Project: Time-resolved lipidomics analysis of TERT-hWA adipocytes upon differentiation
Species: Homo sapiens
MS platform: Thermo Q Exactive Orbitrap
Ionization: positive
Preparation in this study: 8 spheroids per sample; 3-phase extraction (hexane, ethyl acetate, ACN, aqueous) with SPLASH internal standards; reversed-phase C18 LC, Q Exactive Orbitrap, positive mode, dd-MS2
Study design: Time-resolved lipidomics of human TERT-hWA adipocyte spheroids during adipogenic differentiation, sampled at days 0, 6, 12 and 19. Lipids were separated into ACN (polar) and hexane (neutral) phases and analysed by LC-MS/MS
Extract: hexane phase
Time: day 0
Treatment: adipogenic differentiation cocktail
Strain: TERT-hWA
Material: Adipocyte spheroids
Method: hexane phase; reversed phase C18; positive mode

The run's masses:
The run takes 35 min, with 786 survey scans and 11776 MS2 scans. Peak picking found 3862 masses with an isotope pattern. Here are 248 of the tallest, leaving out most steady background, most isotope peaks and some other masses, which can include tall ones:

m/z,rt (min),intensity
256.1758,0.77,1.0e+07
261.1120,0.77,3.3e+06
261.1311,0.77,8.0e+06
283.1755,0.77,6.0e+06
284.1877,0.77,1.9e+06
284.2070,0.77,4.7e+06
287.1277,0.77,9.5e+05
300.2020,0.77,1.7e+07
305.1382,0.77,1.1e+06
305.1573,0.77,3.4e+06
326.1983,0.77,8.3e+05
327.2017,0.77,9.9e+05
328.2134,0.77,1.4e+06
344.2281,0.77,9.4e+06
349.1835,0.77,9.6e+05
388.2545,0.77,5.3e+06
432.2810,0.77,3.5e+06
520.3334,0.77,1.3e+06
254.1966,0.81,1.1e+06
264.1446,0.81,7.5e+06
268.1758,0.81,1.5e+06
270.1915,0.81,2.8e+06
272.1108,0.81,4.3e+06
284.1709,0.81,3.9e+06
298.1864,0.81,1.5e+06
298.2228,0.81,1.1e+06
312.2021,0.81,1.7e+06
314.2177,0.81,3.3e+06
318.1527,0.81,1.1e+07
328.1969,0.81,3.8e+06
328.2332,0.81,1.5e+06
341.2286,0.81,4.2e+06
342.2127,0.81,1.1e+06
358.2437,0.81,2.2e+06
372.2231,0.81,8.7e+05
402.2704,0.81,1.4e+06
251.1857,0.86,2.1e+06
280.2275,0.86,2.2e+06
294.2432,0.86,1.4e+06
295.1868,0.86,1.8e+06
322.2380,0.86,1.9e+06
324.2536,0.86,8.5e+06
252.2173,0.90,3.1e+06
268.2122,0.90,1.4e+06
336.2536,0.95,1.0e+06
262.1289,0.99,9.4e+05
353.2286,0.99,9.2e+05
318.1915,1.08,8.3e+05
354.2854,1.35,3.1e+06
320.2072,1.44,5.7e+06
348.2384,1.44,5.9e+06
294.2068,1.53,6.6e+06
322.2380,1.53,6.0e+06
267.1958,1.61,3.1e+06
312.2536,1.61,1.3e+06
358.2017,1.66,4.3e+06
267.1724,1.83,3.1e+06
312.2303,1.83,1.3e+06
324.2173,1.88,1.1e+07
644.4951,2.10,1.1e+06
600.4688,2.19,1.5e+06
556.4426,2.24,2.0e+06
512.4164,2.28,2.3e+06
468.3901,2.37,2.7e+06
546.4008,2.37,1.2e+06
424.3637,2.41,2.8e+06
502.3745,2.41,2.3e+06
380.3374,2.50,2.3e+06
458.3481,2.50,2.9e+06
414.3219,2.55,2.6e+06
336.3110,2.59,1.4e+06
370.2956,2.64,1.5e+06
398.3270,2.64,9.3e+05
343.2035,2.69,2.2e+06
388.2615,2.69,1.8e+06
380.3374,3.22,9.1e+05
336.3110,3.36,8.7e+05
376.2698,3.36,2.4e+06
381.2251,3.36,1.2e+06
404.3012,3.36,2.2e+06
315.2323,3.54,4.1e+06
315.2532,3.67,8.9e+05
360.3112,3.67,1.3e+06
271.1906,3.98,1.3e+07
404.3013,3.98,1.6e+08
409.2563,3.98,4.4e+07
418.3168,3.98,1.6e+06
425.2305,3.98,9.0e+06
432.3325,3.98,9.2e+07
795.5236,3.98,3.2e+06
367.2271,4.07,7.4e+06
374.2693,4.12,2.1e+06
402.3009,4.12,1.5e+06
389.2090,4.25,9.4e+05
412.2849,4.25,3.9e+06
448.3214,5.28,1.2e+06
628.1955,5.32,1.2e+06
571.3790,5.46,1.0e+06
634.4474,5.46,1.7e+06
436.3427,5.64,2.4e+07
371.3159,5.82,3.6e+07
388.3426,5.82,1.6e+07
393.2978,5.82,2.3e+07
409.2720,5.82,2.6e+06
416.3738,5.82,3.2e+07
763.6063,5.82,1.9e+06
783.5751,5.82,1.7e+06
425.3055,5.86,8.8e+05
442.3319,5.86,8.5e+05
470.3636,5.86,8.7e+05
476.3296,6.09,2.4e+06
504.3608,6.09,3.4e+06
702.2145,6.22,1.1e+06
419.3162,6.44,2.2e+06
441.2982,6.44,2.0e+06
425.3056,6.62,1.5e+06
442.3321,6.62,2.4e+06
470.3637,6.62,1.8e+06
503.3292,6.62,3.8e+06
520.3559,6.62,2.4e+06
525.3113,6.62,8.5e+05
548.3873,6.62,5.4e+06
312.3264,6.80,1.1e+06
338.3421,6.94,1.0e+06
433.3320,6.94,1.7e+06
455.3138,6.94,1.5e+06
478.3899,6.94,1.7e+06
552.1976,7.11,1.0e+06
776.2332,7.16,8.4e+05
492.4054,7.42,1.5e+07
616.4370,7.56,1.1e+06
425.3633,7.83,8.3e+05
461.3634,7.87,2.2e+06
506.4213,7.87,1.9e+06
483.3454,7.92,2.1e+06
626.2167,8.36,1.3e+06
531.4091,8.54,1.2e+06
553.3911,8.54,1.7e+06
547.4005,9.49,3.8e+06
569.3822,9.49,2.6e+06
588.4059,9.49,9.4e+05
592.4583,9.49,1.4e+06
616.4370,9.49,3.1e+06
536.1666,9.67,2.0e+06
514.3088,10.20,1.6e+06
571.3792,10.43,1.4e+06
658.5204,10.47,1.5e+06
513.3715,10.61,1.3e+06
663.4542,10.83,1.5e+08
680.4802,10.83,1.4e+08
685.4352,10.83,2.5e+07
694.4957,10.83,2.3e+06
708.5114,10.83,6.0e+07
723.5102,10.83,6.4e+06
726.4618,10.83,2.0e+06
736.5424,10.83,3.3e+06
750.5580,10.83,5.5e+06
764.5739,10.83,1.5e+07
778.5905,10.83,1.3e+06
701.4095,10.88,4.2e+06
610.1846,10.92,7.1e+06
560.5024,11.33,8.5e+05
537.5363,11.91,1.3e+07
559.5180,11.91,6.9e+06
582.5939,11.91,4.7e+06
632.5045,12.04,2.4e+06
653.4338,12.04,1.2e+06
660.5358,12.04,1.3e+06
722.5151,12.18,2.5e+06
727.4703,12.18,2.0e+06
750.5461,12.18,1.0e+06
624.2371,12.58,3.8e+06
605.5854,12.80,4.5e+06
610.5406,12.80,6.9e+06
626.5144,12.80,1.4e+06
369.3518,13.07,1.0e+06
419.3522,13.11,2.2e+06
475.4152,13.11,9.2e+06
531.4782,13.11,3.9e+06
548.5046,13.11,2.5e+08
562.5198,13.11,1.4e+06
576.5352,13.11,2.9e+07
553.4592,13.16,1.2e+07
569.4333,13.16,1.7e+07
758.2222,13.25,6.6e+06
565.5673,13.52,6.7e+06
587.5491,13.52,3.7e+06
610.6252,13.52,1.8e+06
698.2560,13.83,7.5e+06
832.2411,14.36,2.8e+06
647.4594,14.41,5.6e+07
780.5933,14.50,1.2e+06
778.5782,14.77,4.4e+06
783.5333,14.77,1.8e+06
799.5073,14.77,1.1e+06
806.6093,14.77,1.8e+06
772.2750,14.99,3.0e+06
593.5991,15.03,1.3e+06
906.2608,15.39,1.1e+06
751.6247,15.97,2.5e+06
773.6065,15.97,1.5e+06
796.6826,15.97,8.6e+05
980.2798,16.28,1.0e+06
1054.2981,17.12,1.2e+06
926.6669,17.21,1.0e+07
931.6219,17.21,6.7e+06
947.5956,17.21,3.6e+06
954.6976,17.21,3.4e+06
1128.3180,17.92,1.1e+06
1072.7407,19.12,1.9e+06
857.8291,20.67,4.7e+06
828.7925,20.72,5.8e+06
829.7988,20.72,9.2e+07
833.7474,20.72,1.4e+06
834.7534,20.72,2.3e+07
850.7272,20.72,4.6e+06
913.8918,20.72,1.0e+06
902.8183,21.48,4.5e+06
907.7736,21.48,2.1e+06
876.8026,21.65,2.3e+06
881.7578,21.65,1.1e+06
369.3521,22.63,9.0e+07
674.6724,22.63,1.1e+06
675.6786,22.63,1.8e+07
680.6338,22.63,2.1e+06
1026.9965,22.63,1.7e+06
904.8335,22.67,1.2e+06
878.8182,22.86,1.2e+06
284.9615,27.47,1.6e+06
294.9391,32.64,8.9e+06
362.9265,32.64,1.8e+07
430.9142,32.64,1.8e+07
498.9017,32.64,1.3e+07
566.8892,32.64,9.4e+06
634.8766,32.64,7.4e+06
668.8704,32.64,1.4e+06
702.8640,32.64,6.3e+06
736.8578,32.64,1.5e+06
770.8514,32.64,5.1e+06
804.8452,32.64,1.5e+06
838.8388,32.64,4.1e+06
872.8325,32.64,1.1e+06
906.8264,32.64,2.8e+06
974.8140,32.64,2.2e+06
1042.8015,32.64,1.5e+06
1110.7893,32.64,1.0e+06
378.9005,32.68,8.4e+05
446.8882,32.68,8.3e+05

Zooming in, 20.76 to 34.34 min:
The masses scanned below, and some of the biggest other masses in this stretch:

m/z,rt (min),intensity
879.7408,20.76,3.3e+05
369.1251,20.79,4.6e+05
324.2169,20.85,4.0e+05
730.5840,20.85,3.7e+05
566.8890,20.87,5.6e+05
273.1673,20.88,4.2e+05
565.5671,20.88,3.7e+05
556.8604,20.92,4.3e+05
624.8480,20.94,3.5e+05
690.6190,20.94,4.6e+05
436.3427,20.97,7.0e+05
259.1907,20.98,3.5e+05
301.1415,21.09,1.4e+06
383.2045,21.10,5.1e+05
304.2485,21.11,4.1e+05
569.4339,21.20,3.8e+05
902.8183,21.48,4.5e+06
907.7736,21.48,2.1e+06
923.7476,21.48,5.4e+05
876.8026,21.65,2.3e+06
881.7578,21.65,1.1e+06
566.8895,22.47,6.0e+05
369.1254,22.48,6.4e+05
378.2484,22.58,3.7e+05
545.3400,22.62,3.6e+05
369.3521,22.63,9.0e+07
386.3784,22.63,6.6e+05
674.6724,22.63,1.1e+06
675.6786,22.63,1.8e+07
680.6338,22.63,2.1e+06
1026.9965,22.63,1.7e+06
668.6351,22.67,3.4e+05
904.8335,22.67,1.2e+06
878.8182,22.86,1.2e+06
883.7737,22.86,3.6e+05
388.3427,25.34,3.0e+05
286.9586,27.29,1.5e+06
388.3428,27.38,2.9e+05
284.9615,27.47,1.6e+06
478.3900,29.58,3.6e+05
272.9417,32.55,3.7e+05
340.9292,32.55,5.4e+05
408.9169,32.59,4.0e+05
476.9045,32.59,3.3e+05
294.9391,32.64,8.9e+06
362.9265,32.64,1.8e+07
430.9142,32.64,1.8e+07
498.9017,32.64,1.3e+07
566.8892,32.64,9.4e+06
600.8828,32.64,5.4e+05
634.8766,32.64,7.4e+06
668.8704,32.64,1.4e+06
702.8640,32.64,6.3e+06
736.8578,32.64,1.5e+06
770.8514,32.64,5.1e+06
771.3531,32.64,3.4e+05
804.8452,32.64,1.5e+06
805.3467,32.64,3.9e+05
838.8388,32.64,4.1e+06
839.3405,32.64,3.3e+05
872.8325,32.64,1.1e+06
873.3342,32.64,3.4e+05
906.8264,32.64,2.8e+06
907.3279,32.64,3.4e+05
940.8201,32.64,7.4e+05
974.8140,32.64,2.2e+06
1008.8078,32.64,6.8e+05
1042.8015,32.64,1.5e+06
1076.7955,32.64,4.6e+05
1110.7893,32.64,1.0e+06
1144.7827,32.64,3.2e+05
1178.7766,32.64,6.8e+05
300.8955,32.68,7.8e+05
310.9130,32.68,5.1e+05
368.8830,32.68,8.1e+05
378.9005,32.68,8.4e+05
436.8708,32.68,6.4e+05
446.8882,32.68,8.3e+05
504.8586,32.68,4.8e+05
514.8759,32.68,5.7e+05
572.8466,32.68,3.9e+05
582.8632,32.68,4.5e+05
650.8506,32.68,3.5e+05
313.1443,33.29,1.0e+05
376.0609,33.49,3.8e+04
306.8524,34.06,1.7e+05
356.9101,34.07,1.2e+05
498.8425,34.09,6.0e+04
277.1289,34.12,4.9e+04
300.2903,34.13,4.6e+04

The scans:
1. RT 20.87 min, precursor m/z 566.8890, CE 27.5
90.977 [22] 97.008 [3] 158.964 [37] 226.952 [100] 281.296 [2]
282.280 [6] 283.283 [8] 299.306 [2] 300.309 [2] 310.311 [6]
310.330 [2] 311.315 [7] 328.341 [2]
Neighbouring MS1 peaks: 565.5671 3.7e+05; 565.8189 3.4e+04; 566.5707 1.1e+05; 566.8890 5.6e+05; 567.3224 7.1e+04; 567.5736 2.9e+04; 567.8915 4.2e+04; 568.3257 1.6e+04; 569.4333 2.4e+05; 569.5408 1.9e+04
Reads as salt cluster ion.

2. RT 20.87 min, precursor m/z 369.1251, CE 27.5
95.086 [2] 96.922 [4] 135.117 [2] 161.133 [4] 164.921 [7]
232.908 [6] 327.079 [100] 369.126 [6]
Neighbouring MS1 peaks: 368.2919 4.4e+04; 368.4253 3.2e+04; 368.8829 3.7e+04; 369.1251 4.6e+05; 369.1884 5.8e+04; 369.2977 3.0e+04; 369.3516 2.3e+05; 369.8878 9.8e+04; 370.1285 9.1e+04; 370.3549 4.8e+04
[M+H]+ of C21H21O4P; best candidate, uncertain: 2-Isopropylphenyl diphenyl phosphate, CC(C)c1ccccc1OP(=O)(Oc1ccccc1)Oc1ccccc1.
Peak formulas, by exact mass:
- m/z 327.079 C18H16O4P+
- m/z 369.126 precursor
Possible structures for C21H21O4P [M+H]+ (probability):
- 2-Isopropylphenyl diphenyl phosphate, CC(C)c1ccccc1OP(=O)(Oc1ccccc1)Oc1ccccc1 0.55
- diphenyl (4-propan-2-ylphenyl) phosphate, CC(C)c1ccc(OP(=O)(Oc2ccccc2)Oc2ccccc2)cc1 0.16
- something else 0.29

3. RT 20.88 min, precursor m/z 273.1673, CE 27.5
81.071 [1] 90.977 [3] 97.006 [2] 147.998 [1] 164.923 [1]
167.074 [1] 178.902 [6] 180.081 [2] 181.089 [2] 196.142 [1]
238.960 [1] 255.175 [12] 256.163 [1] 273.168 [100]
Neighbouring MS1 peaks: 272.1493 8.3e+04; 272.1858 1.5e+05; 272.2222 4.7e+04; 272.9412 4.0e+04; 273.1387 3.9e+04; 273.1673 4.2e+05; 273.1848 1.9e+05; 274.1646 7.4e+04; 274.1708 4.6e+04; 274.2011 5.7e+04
Ion formula C12H26NaO5+; adduct and structure open. This ion alone may not settle the call.

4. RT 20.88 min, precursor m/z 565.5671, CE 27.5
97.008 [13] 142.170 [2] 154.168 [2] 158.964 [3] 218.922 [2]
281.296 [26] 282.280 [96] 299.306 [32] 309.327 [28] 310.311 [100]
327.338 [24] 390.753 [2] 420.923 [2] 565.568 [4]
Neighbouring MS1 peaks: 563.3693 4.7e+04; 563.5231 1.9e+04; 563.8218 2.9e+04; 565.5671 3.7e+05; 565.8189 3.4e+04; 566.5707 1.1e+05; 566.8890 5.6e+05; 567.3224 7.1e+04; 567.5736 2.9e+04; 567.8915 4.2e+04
Likely N-[2-(hexadecanoylamino)ethyl]octadecanamide, CCCCCCCCCCCCCCCCCC(=O)NCCNC(=O)CCCCCCCCCCCCCCC or a close isomer (C36H72N2O2, [M+H]+).
Peak formulas, by exact mass:
- m/z 281.296 C18H37N2+
- m/z 282.280 C18H36NO+
- m/z 299.306 C18H39N2O+
- m/z 309.327 C20H41N2+
- m/z 310.311 C20H40NO+
- m/z 327.338 C20H43N2O+
- m/z 565.568 precursor

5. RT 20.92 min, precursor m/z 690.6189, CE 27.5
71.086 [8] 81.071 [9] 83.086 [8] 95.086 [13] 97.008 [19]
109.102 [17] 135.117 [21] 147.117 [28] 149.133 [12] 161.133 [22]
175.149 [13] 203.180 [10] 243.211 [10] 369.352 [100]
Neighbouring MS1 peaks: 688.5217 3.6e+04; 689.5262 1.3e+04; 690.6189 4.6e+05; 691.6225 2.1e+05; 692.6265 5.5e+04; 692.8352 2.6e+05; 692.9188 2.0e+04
Lipid: CE 20:4 (C47H76O2, [M+NH4]+).
Peak formulas, by exact mass:
- m/z 71.086 C5H11+
- m/z 81.071 C6H9+
- m/z 83.086 C6H11+
- m/z 95.086 C7H11+
- m/z 109.102 C8H13+
- m/z 135.117 C10H15+
- m/z 147.117 C11H15+
- m/z 149.133 C11H17+
- m/z 161.133 C12H17+
- m/z 175.149 C13H19+
- m/z 203.180 C15H23+
- m/z 243.211 C18H27+
- m/z 369.352 C27H45+

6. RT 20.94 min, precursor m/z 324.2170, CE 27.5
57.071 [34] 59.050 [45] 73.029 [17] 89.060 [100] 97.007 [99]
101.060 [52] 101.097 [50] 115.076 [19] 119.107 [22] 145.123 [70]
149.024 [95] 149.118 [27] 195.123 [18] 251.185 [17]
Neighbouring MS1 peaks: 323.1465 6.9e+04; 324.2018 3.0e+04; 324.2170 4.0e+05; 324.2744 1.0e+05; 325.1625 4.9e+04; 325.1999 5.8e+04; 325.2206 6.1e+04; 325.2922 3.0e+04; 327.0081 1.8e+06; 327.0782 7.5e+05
[M+NH4]+ of C18H26O4; a weak lead is Dipentyl phthalate, CCCCCOC(=O)c1ccccc1C(=O)OCCCCC or something close to it.
Peak formulas, by exact mass:
- m/z 57.071 C4H9+
- m/z 59.050 C3H7O+
- m/z 73.029 C3H5O2+
- m/z 101.060 C5H9O2+
- m/z 101.097 C6H13O+
- m/z 115.076 C6H11O2+
- m/z 119.107 C6H15O2+
- m/z 145.123 C8H17O2+
- m/z 149.024 C8H5O3+
- m/z 149.118 C7H17O3+

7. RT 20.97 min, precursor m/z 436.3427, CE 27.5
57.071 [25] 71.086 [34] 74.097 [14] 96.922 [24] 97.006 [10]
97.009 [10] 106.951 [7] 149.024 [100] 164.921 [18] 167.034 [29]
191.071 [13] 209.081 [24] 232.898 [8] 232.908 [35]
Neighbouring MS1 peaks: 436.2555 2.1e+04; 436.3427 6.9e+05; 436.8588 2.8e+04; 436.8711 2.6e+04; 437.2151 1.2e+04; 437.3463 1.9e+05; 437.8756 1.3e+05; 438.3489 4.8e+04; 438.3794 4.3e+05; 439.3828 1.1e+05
[M+NH4]+ of C26H42O4; a weak lead is Diisononyl phthalate, CC(C)CCCCCCOC(=O)c1ccccc1C(=O)OCCCCCCC(C)C or something close to it.
Peak formulas, by exact mass:
- m/z 57.071 C4H9+
- m/z 71.086 C5H11+
- m/z 149.024 C8H5O3+
- m/z 167.034 C8H7O4+
- m/z 191.071 C11H11O3+
- m/z 209.081 C11H13O4+
Possible structures for C26H42O4 [M+NH4]+ (probability):
- Diisononyl phthalate, CC(C)CCCCCCOC(=O)c1ccccc1C(=O)OCCCCCCC(C)C 0.26
- 3-O-pentadecyl 1-O-propyl benzene-1,3-dicarboxylate, CCCCCCCCCCCCCCCOC(=O)c1cccc(C(=O)OCCC)c1 0.03
- Dinonyl phthalate, CCCCCCCCCOC(=O)c1ccccc1C(=O)OCCCCCCCCC 0.03
- Octyl decyl phthalate, CCCCCCCCCCOC(=O)c1ccccc1C(=O)OCCCCCCCC 0.03
- something else 0.65

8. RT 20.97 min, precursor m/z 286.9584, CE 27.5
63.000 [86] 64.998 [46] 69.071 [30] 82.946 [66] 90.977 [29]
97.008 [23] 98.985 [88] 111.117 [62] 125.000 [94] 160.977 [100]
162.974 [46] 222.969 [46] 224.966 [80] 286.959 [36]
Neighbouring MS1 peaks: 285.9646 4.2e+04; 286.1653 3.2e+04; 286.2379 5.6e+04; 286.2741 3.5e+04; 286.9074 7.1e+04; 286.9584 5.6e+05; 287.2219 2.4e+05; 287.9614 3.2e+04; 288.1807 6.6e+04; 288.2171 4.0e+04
Ion formula C6H13Cl3O4P+; adduct and structure open. The selected precursor is its M+2 isotope peak.

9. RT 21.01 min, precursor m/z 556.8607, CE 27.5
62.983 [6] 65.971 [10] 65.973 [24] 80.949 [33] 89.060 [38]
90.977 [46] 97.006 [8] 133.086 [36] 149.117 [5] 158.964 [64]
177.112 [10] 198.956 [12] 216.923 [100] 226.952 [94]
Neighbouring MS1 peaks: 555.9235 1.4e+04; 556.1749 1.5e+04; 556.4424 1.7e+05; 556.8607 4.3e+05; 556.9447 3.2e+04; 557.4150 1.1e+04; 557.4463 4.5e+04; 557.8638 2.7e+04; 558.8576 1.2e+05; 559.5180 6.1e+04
Reads as inorganic or metal-containing ion.

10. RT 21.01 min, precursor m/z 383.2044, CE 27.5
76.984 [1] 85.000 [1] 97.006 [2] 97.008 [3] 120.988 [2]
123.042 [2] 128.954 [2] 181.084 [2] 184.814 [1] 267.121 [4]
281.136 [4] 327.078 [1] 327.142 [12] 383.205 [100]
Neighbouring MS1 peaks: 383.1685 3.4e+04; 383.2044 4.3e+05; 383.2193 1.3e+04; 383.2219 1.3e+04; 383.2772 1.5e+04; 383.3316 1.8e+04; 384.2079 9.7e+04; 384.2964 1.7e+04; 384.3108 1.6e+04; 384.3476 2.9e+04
[M+Na]+ of C18H32O7; best candidate, uncertain: Tributyl citrate, CCCCOC(=O)CC(O)(CC(=O)OCCCC)C(=O)OCCCC.
Peak formulas, by exact mass:
- m/z 123.042 C5H8NaO2+
- m/z 181.084 C8H14NaO3+
- m/z 267.121 C12H20NaO5+
- m/z 281.136 C13H22NaO5+
- m/z 327.142 C14H24NaO7+
- m/z 383.205 precursor
Possible structures for C18H32O7 [M+Na]+ (probability):
- Tributyl citrate, CCCCOC(=O)CC(O)(CC(=O)OCCCC)C(=O)OCCCC 0.60
- tris(2-methylpropyl) 2-hydroxypropane-1,2,3-tricarboxylate, CC(C)COC(=O)CC(O)(CC(=O)OCC(C)C)C(=O)OCC(C)C 0.07
- something else 0.33

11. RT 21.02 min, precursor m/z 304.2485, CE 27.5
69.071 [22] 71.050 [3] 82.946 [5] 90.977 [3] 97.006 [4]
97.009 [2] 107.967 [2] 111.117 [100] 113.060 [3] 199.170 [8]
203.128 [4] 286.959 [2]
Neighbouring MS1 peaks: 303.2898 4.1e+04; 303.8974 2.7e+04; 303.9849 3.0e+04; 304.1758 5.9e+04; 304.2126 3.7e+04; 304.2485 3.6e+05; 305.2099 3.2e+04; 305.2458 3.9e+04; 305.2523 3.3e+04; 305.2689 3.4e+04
Likely 2,2,4-Trimethyl-1,3-pentadienol diisobutyrate, CC(C)C(=O)OCC(C)(C)C(OC(=O)C(C)C)C(C)C (C16H30O4, [M+NH4]+).
Peak formulas, by exact mass:
- m/z 69.071 C5H9+
- m/z 111.117 C8H15+
- m/z 199.170 C12H23O2+
Possible structures for C16H30O4 [M+NH4]+ (probability):
- 2,2,4-Trimethyl-1,3-pentadienol diisobutyrate, CC(C)C(=O)OCC(C)(C)C(OC(=O)C(C)C)C(C)C 0.87
- (3-butanoyloxy-2,2,4-trimethylpentyl) butanoate, CCCC(=O)OCC(C)(C)C(OC(=O)CCC)C(C)C 0.04
- something else 0.09

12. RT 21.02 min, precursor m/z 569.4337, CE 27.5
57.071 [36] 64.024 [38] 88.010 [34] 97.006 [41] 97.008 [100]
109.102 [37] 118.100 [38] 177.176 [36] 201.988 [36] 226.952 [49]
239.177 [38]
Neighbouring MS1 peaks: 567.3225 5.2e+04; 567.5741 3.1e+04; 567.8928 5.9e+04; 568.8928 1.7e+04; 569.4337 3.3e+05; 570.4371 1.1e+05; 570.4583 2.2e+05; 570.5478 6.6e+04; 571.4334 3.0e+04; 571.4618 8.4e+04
Ion formula C35H62KO3+; adduct and structure open. This ion alone may not settle the call. Much of the strong signal is not assigned to this ion.

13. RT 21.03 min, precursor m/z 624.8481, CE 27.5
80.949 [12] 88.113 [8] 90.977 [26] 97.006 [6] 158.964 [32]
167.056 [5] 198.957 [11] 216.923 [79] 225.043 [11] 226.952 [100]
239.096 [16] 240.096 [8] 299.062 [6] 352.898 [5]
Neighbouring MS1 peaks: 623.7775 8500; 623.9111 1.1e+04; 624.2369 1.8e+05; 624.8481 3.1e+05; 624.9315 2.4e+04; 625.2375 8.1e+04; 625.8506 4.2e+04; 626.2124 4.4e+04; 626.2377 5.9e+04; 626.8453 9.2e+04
Reads as inorganic or metal-containing ion.

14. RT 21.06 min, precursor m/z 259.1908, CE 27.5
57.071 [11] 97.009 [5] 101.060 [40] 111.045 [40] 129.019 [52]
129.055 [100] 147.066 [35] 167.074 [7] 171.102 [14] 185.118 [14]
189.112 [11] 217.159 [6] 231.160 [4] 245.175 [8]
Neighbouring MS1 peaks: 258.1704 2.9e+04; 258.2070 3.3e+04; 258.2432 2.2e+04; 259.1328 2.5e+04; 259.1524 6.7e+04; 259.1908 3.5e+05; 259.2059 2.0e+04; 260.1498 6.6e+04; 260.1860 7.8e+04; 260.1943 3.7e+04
Ion C14H27O4+, likely [M+H]+ of C14H26O4; structure open. Likely class: Fatty Acyls.
Peak formulas, by exact mass:
- m/z 57.071 C4H9+
- m/z 101.060 C5H9O2+
- m/z 111.045 C6H7O2+
- m/z 129.055 C6H9O3+
- m/z 147.066 C6H11O4+
- m/z 171.102 C9H15O3+
- m/z 185.118 C10H17O3+
- m/z 189.112 C9H17O4+
- m/z 231.160 C12H23O4+
- m/z 245.175 C13H25O4+

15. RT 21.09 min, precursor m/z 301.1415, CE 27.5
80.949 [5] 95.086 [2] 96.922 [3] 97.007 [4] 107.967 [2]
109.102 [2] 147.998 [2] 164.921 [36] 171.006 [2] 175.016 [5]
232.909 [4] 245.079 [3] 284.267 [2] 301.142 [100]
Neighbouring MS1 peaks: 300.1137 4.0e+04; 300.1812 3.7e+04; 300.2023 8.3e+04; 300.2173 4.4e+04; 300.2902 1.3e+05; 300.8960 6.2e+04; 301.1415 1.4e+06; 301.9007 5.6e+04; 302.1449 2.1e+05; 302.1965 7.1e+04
Best ion formula, uncertain: C16H22NaO4+. This scan alone may not settle the call.

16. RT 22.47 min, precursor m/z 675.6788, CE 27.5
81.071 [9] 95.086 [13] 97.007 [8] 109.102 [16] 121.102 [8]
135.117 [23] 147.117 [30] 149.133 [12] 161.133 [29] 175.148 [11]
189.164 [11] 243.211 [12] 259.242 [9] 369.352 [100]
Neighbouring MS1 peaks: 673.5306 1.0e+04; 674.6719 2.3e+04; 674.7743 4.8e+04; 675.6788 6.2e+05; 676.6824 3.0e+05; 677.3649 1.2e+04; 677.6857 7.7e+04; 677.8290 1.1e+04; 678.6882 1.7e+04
Fragments with one fitting formula: 161.133 C12H17+, 149.133 C11H17+, 147.117 C11H15+, 135.117 C10H15+, 121.102 C9H13+, 109.102 C8H13+, 95.086 C7H11+. Ranked ion formulas (unconfirmed): C44H87N2O2+, score 0.20.

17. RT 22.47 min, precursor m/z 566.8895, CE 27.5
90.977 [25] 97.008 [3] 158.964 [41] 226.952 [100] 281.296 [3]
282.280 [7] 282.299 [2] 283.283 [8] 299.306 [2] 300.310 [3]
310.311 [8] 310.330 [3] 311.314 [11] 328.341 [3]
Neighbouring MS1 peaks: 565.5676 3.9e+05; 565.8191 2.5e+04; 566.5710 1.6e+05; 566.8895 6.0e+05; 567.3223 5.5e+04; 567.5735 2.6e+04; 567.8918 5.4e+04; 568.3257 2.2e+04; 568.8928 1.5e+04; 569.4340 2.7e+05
Reads as salt cluster ion.

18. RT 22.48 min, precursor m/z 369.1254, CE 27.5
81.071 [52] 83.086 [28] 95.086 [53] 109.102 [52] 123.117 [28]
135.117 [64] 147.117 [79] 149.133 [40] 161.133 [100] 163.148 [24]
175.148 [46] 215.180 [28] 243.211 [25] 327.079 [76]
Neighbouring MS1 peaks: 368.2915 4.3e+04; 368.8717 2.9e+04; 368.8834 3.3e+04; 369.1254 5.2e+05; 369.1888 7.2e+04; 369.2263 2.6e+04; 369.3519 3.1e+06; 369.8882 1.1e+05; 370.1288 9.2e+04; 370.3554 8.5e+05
[M+H]+ of C21H21O4P; best candidate, uncertain: 2-Isopropylphenyl diphenyl phosphate, CC(C)c1ccccc1OP(=O)(Oc1ccccc1)Oc1ccccc1. This scan alone may not settle the call. The spectrum may be mixed.
Peak formulas, by exact mass:
- m/z 81.071 C6H9+
- m/z 83.086 C6H11+
- m/z 95.086 C7H11+
- m/z 109.102 C8H13+
- m/z 123.117 C9H15+
- m/z 135.117 C10H15+
- m/z 147.117 C11H15+
- m/z 149.133 C11H17+
- m/z 161.133 C12H17+
- m/z 327.079 C18H16O4P+
Possible structures for C21H21O4P [M+H]+ (probability):
- 2-Isopropylphenyl diphenyl phosphate, CC(C)c1ccccc1OP(=O)(Oc1ccccc1)Oc1ccccc1 0.56
- diphenyl (4-propan-2-ylphenyl) phosphate, CC(C)c1ccc(OP(=O)(Oc2ccccc2)Oc2ccccc2)cc1 0.06
- something else 0.38

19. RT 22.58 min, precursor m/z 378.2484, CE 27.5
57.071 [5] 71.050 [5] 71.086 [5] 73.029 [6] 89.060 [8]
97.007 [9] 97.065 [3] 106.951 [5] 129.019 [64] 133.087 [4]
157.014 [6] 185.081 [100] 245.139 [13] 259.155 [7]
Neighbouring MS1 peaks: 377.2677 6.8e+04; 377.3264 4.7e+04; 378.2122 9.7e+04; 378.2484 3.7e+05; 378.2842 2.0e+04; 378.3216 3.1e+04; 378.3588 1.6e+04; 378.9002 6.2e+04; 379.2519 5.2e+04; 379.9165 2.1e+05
[M+NH4]+ of C18H32O7; best candidate, uncertain: Tributyl citrate, CCCCOC(=O)CC(O)(CC(=O)OCCCC)C(=O)OCCCC. Likely class: Carboxylic acids and derivatives.
Peak formulas, by exact mass:
- m/z 57.071 C4H9+
- m/z 71.050 C4H7O+
- m/z 71.086 C5H11+
- m/z 73.029 C3H5O2+
- m/z 89.060 C4H9O2+
- m/z 129.019 C5H5O4+
- m/z 133.087 C6H13O3+
- m/z 157.014 C6H5O5+
- m/z 185.081 C9H13O4+
- m/z 245.139 C12H21O5+
- m/z 259.155 C13H23O5+
Possible structures for C18H32O7 [M+NH4]+ (probability):
- Tributyl citrate, CCCCOC(=O)CC(O)(CC(=O)OCCCC)C(=O)OCCCC 0.70
- tris(2-methylpropyl) 2-hydroxypropane-1,2,3-tricarboxylate, CC(C)COC(=O)CC(O)(CC(=O)OCC(C)C)C(=O)OCC(C)C 0.05
- dibutyl 2-(1-butylperoxyethenyl)-2-hydroxybutanedioate, C=C(OOCCCC)C(O)(CC(=O)OCCCC)C(=O)OCCCC 0.03
- something else 0.22

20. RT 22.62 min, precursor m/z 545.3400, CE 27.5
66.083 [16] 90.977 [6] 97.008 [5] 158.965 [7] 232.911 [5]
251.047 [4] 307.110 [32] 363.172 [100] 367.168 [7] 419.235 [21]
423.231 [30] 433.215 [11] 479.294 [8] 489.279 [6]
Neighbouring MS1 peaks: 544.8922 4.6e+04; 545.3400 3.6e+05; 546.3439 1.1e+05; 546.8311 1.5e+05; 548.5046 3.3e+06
Ranked ion formulas (unconfirmed): C32H50O5P+, score 0.47.

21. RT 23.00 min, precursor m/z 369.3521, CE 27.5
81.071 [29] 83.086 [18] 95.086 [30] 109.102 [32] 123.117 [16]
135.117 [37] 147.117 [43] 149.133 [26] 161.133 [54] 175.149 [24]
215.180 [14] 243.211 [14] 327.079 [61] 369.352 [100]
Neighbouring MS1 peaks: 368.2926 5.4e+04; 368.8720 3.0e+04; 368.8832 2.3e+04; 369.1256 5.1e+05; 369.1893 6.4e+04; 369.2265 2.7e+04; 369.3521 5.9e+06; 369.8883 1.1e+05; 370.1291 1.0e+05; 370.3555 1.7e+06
Ion formula C27H45+; adduct and structure open.
Peak formulas, by exact mass:
- m/z 81.071 C6H9+
- m/z 83.086 C6H11+
- m/z 95.086 C7H11+
- m/z 109.102 C8H13+
- m/z 123.117 C9H15+
- m/z 135.117 C10H15+
- m/z 147.117 C11H15+
- m/z 149.133 C11H17+
- m/z 161.133 C12H17+
- m/z 175.149 C13H19+
- m/z 215.180 C16H23+
- m/z 243.211 C18H27+
- m/z 369.352 precursor

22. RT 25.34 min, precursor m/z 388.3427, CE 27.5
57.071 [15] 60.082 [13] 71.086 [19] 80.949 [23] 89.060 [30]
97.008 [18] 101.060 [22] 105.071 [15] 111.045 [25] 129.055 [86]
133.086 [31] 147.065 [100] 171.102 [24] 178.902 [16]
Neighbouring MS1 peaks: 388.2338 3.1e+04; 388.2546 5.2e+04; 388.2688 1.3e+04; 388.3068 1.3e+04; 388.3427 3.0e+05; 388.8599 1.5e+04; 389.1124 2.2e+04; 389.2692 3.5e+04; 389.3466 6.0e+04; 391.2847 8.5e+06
Likely Di(2-ethylhexyl) adipate, CCCCC(CC)COC(=O)CCCCC(=O)OCC(CC)CCCC (C22H42O4, [M+NH4]+).
Peak formulas, by exact mass:
- m/z 57.071 C4H9+
- m/z 71.086 C5H11+
- m/z 101.060 C5H9O2+
- m/z 105.071 C8H9+
- m/z 111.045 C6H7O2+
- m/z 129.055 C6H9O3+
- m/z 147.065 C6H11O4+
- m/z 171.102 C9H15O3+
Possible structures for C22H42O4 [M+NH4]+ (probability):
- Di(2-ethylhexyl) adipate, CCCCC(CC)COC(=O)CCCCC(=O)OCC(CC)CCCC 0.86
- something else 0.14

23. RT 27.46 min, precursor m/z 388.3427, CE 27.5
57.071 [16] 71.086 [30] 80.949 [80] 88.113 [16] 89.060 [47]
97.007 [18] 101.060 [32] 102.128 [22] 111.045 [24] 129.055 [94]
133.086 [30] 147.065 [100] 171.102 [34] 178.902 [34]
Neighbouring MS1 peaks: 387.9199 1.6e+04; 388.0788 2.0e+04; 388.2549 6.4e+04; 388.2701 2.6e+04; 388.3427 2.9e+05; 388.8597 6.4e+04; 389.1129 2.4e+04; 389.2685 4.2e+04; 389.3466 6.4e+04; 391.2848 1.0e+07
Ion formula C22H46NO4+; adduct and structure open. Likely class: Fatty Acyls.
Peak formulas, by exact mass:
- m/z 57.071 C4H9+
- m/z 71.086 C5H11+
- m/z 101.060 C5H9O2+
- m/z 111.045 C6H7O2+
- m/z 129.055 C6H9O3+
- m/z 147.065 C6H11O4+
- m/z 171.102 C9H15O3+

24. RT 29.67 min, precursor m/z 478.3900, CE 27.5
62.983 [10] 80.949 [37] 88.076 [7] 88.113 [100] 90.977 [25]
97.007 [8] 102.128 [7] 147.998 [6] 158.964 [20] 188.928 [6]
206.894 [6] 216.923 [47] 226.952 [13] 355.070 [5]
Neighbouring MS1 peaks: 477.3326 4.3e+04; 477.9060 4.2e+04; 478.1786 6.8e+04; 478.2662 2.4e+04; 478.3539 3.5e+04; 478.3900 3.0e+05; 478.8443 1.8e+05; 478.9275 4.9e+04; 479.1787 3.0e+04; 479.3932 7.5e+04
Fragments with one fitting formula: 102.128 C6H16N+, 88.113 C5H14N+, 88.076 C4H10NO+. The spectrum may be mixed.

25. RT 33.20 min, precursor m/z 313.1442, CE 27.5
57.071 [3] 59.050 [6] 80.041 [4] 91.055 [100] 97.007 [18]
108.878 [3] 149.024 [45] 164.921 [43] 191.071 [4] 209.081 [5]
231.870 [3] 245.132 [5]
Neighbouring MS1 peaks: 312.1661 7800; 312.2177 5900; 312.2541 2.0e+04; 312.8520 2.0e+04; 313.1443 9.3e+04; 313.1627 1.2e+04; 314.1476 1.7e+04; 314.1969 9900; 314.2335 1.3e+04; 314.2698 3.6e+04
Benzyl butyl phthalate, CCCCOC(=O)c1ccccc1C(=O)OCc1ccccc1 or a close isomer (C19H20O4, [M+H]+).
Peak formulas, by exact mass:
- m/z 59.050 C3H7O+
- m/z 91.055 C7H7+
- m/z 149.024 C8H5O3+
- m/z 209.081 C11H13O4+

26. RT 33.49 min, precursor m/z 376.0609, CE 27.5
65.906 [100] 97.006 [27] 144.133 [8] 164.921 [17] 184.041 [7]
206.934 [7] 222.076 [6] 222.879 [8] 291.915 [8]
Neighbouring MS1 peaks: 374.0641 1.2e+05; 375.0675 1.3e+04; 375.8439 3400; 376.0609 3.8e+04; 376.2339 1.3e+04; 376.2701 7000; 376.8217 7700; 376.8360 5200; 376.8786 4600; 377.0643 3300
Reads as inorganic or metal-containing ion.

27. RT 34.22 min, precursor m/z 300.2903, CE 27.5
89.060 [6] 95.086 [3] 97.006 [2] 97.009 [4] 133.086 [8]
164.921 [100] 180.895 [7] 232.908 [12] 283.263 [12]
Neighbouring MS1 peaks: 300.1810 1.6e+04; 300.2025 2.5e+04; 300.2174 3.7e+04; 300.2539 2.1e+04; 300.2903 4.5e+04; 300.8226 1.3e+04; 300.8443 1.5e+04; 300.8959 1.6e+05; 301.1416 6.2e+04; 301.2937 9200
Best ion formula, uncertain: C18H38NO2+. Much of the strong signal is not assigned to this ion. The spectrum may be mixed.

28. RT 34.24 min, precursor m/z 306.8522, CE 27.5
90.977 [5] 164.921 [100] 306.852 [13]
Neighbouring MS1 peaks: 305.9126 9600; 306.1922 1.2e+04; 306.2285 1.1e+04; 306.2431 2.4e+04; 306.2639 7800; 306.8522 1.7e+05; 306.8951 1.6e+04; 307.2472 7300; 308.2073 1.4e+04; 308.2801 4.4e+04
Reads as inorganic or metal-containing ion.

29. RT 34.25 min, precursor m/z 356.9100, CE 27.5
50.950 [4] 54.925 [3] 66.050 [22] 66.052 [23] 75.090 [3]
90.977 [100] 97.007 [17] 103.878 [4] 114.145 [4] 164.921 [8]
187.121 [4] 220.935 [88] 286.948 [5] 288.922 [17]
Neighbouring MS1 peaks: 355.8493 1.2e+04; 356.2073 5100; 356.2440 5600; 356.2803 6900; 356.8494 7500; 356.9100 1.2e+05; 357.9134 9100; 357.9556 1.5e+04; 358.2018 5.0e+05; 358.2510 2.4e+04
Reads as inorganic or metal-containing ion. This scan alone may not settle the call.

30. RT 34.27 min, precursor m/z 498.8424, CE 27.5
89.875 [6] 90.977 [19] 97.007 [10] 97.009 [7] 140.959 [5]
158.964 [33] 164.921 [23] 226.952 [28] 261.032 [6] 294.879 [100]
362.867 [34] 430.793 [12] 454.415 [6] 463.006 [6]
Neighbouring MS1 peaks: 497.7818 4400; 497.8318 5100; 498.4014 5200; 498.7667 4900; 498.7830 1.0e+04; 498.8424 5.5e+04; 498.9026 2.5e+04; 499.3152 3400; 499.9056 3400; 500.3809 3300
Reads as inorganic or metal-containing ion.

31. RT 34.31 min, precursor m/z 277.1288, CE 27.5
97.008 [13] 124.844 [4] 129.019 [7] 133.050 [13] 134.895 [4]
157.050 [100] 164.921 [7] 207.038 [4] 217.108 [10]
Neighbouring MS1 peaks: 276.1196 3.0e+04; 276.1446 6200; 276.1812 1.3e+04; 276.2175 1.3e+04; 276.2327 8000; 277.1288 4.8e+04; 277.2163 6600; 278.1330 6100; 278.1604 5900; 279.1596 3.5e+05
Likely Triethyl citrate, CCOC(=O)CC(O)(CC(=O)OCC)C(=O)OCC (C12H20O7, [M+H]+).
Peak formulas, by exact mass:
- m/z 129.019 C5H5O4+
- m/z 133.050 C5H9O4+
- m/z 157.050 C7H9O4+
- m/z 217.108 C10H17O5+
Possible structures for C12H20O7 [M+H]+ (probability):
- Triethyl citrate, CCOC(=O)CC(O)(CC(=O)OCC)C(=O)OCC 0.84
- something else 0.16

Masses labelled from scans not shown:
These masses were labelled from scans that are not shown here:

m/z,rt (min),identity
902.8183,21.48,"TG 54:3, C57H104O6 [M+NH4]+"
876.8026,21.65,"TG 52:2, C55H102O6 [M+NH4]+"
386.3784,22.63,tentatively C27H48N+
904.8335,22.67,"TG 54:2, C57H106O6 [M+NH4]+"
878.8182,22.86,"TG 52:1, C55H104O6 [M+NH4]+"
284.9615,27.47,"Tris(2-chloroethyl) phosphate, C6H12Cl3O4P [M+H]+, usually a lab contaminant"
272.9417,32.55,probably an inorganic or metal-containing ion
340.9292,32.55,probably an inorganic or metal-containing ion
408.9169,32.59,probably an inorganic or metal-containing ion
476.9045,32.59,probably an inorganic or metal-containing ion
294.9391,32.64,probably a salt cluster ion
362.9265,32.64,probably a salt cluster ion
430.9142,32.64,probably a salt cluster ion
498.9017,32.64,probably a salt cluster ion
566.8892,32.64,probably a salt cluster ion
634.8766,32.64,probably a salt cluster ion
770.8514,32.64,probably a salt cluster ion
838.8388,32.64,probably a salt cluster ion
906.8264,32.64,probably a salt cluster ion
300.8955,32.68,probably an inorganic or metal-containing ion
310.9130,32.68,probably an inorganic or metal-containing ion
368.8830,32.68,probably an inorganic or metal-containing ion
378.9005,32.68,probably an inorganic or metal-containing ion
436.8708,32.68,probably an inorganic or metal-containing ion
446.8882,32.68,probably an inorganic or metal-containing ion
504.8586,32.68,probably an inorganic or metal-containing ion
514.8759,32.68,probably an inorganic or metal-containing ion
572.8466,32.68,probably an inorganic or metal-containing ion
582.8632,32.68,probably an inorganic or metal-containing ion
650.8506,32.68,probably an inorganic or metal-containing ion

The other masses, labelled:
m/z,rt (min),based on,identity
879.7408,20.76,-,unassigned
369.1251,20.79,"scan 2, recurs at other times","tentatively 2-Isopropylphenyl diphenyl phosphate, C21H21O4P [M+H]+, usually a lab contaminant (perhaps background, or a peak's tail)"
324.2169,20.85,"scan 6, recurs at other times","tentatively Dipentyl phthalate or an isomer, C18H26O4 [M+NH4]+, usually a lab contaminant (perhaps background, or a peak's tail)"
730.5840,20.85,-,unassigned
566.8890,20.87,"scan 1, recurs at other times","probably a salt cluster ion (perhaps background, or a peak's tail)"
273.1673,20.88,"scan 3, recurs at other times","probably C12H26NaO5+ (perhaps background, or a peak's tail)"
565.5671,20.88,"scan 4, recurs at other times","likely N-[2-(hexadecanoylamino)ethyl]octadecanamide or an isomer, C36H72N2O2 [M+H]+, usually a lab contaminant (perhaps background, or a peak's tail)"
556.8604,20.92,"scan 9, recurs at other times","probably an inorganic or metal-containing ion (perhaps background, or a peak's tail)"
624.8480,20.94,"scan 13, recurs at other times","probably an inorganic or metal-containing ion (perhaps background, or a peak's tail)"
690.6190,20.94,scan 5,"CE 20:4, C47H76O2 [M+NH4]+"
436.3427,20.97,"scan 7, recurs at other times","tentatively Diisononyl phthalate or an isomer, C26H42O4 [M+NH4]+, usually a lab contaminant (perhaps background, or a peak's tail)"
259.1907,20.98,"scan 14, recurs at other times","probably C14H26O4 [M+H]+ (perhaps background, or a peak's tail)"
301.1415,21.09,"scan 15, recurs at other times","tentatively C16H22NaO4+ (perhaps background, or a peak's tail)"
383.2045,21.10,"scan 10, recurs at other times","tentatively Tributyl citrate, C18H32O7 [M+Na]+, usually a lab contaminant (perhaps background, or a peak's tail)"
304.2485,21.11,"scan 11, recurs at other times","likely 2,2,4-Trimethyl-1,3-pentadienol diisobutyrate, C16H30O4 [M+NH4]+, usually a lab contaminant (perhaps background, or a peak's tail)"
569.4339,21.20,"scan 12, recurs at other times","probably C35H62KO3+ (the spectrum may be mixed) (perhaps background, or a peak's tail)"
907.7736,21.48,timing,probably [M+Na]+ of the molecule that gives 902.8183 (TG 54:3)
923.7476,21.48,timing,probably [M+K]+ of the molecule that gives 902.8183 (TG 54:3)
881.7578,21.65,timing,probably [M+Na]+ of the molecule that gives 876.8026 (TG 52:2)
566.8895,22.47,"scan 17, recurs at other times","probably a salt cluster ion (perhaps background, or a peak's tail)"
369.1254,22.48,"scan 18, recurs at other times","tentatively 2-Isopropylphenyl diphenyl phosphate, C21H21O4P [M+H]+ (the spectrum may be mixed), usually a lab contaminant (perhaps background, or a peak's tail)"
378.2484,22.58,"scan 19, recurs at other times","tentatively Tributyl citrate, C18H32O7 [M+NH4]+, usually a lab contaminant (perhaps background, or a peak's tail)"
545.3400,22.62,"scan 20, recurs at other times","unassigned (perhaps background, or a peak's tail)"
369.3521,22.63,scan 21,C27H45+
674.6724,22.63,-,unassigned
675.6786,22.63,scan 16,unassigned
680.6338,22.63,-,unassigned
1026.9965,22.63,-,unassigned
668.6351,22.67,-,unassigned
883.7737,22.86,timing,probably [M+Na]+ of the molecule that gives 878.8182 (TG 52:1)
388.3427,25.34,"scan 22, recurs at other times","likely Di(2-ethylhexyl) adipate, C22H42O4 [M+NH4]+, usually a lab contaminant (perhaps background, or a peak's tail)"
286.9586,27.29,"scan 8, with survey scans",probably an isotope peak of 284.9615
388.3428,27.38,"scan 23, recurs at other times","C22H46NO4+ (perhaps background, or a peak's tail)"
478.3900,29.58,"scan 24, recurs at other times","unassigned (perhaps background, or a peak's tail)"
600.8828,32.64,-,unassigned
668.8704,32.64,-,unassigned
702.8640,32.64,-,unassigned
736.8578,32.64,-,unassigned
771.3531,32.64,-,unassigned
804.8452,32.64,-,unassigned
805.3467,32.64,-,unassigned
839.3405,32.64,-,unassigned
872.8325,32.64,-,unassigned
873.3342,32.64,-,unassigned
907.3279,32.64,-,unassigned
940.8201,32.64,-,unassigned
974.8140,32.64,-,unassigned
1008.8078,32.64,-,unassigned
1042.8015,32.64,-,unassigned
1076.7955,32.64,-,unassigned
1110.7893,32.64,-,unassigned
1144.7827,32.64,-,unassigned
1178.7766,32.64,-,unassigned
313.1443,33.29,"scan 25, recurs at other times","Benzyl butyl phthalate or an isomer, C19H20O4 [M+H]+, usually a lab contaminant (perhaps background, or a peak's tail)"
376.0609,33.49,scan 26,probably an inorganic or metal-containing ion
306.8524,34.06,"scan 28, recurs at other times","probably an inorganic or metal-containing ion (perhaps background, or a peak's tail)"
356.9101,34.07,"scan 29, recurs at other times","probably an inorganic or metal-containing ion (perhaps background, or a peak's tail)"
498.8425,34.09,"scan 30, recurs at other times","probably an inorganic or metal-containing ion (perhaps background, or a peak's tail)"
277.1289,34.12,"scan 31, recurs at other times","likely Triethyl citrate, C12H20O7 [M+H]+, usually a lab contaminant (perhaps background, or a peak's tail)"
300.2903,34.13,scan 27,tentatively C18H38NO2+ (the spectrum may be mixed)

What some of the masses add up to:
- At 21.48 min, 3 masses probably come from one molecule, TG 54:3 (C57H104O6): 902.8183 [M+NH4]+, 907.7736 [M+Na]+ and 923.7476 [M+K]+.
- At 21.65 min, 2 masses probably come from one molecule, TG 52:2 (C55H102O6): 876.8026 [M+NH4]+ and 881.7578 [M+Na]+.
- At 22.86 min, 2 masses probably come from one molecule, TG 52:1 (C55H104O6): 878.8182 [M+NH4]+ and 883.7737 [M+Na]+.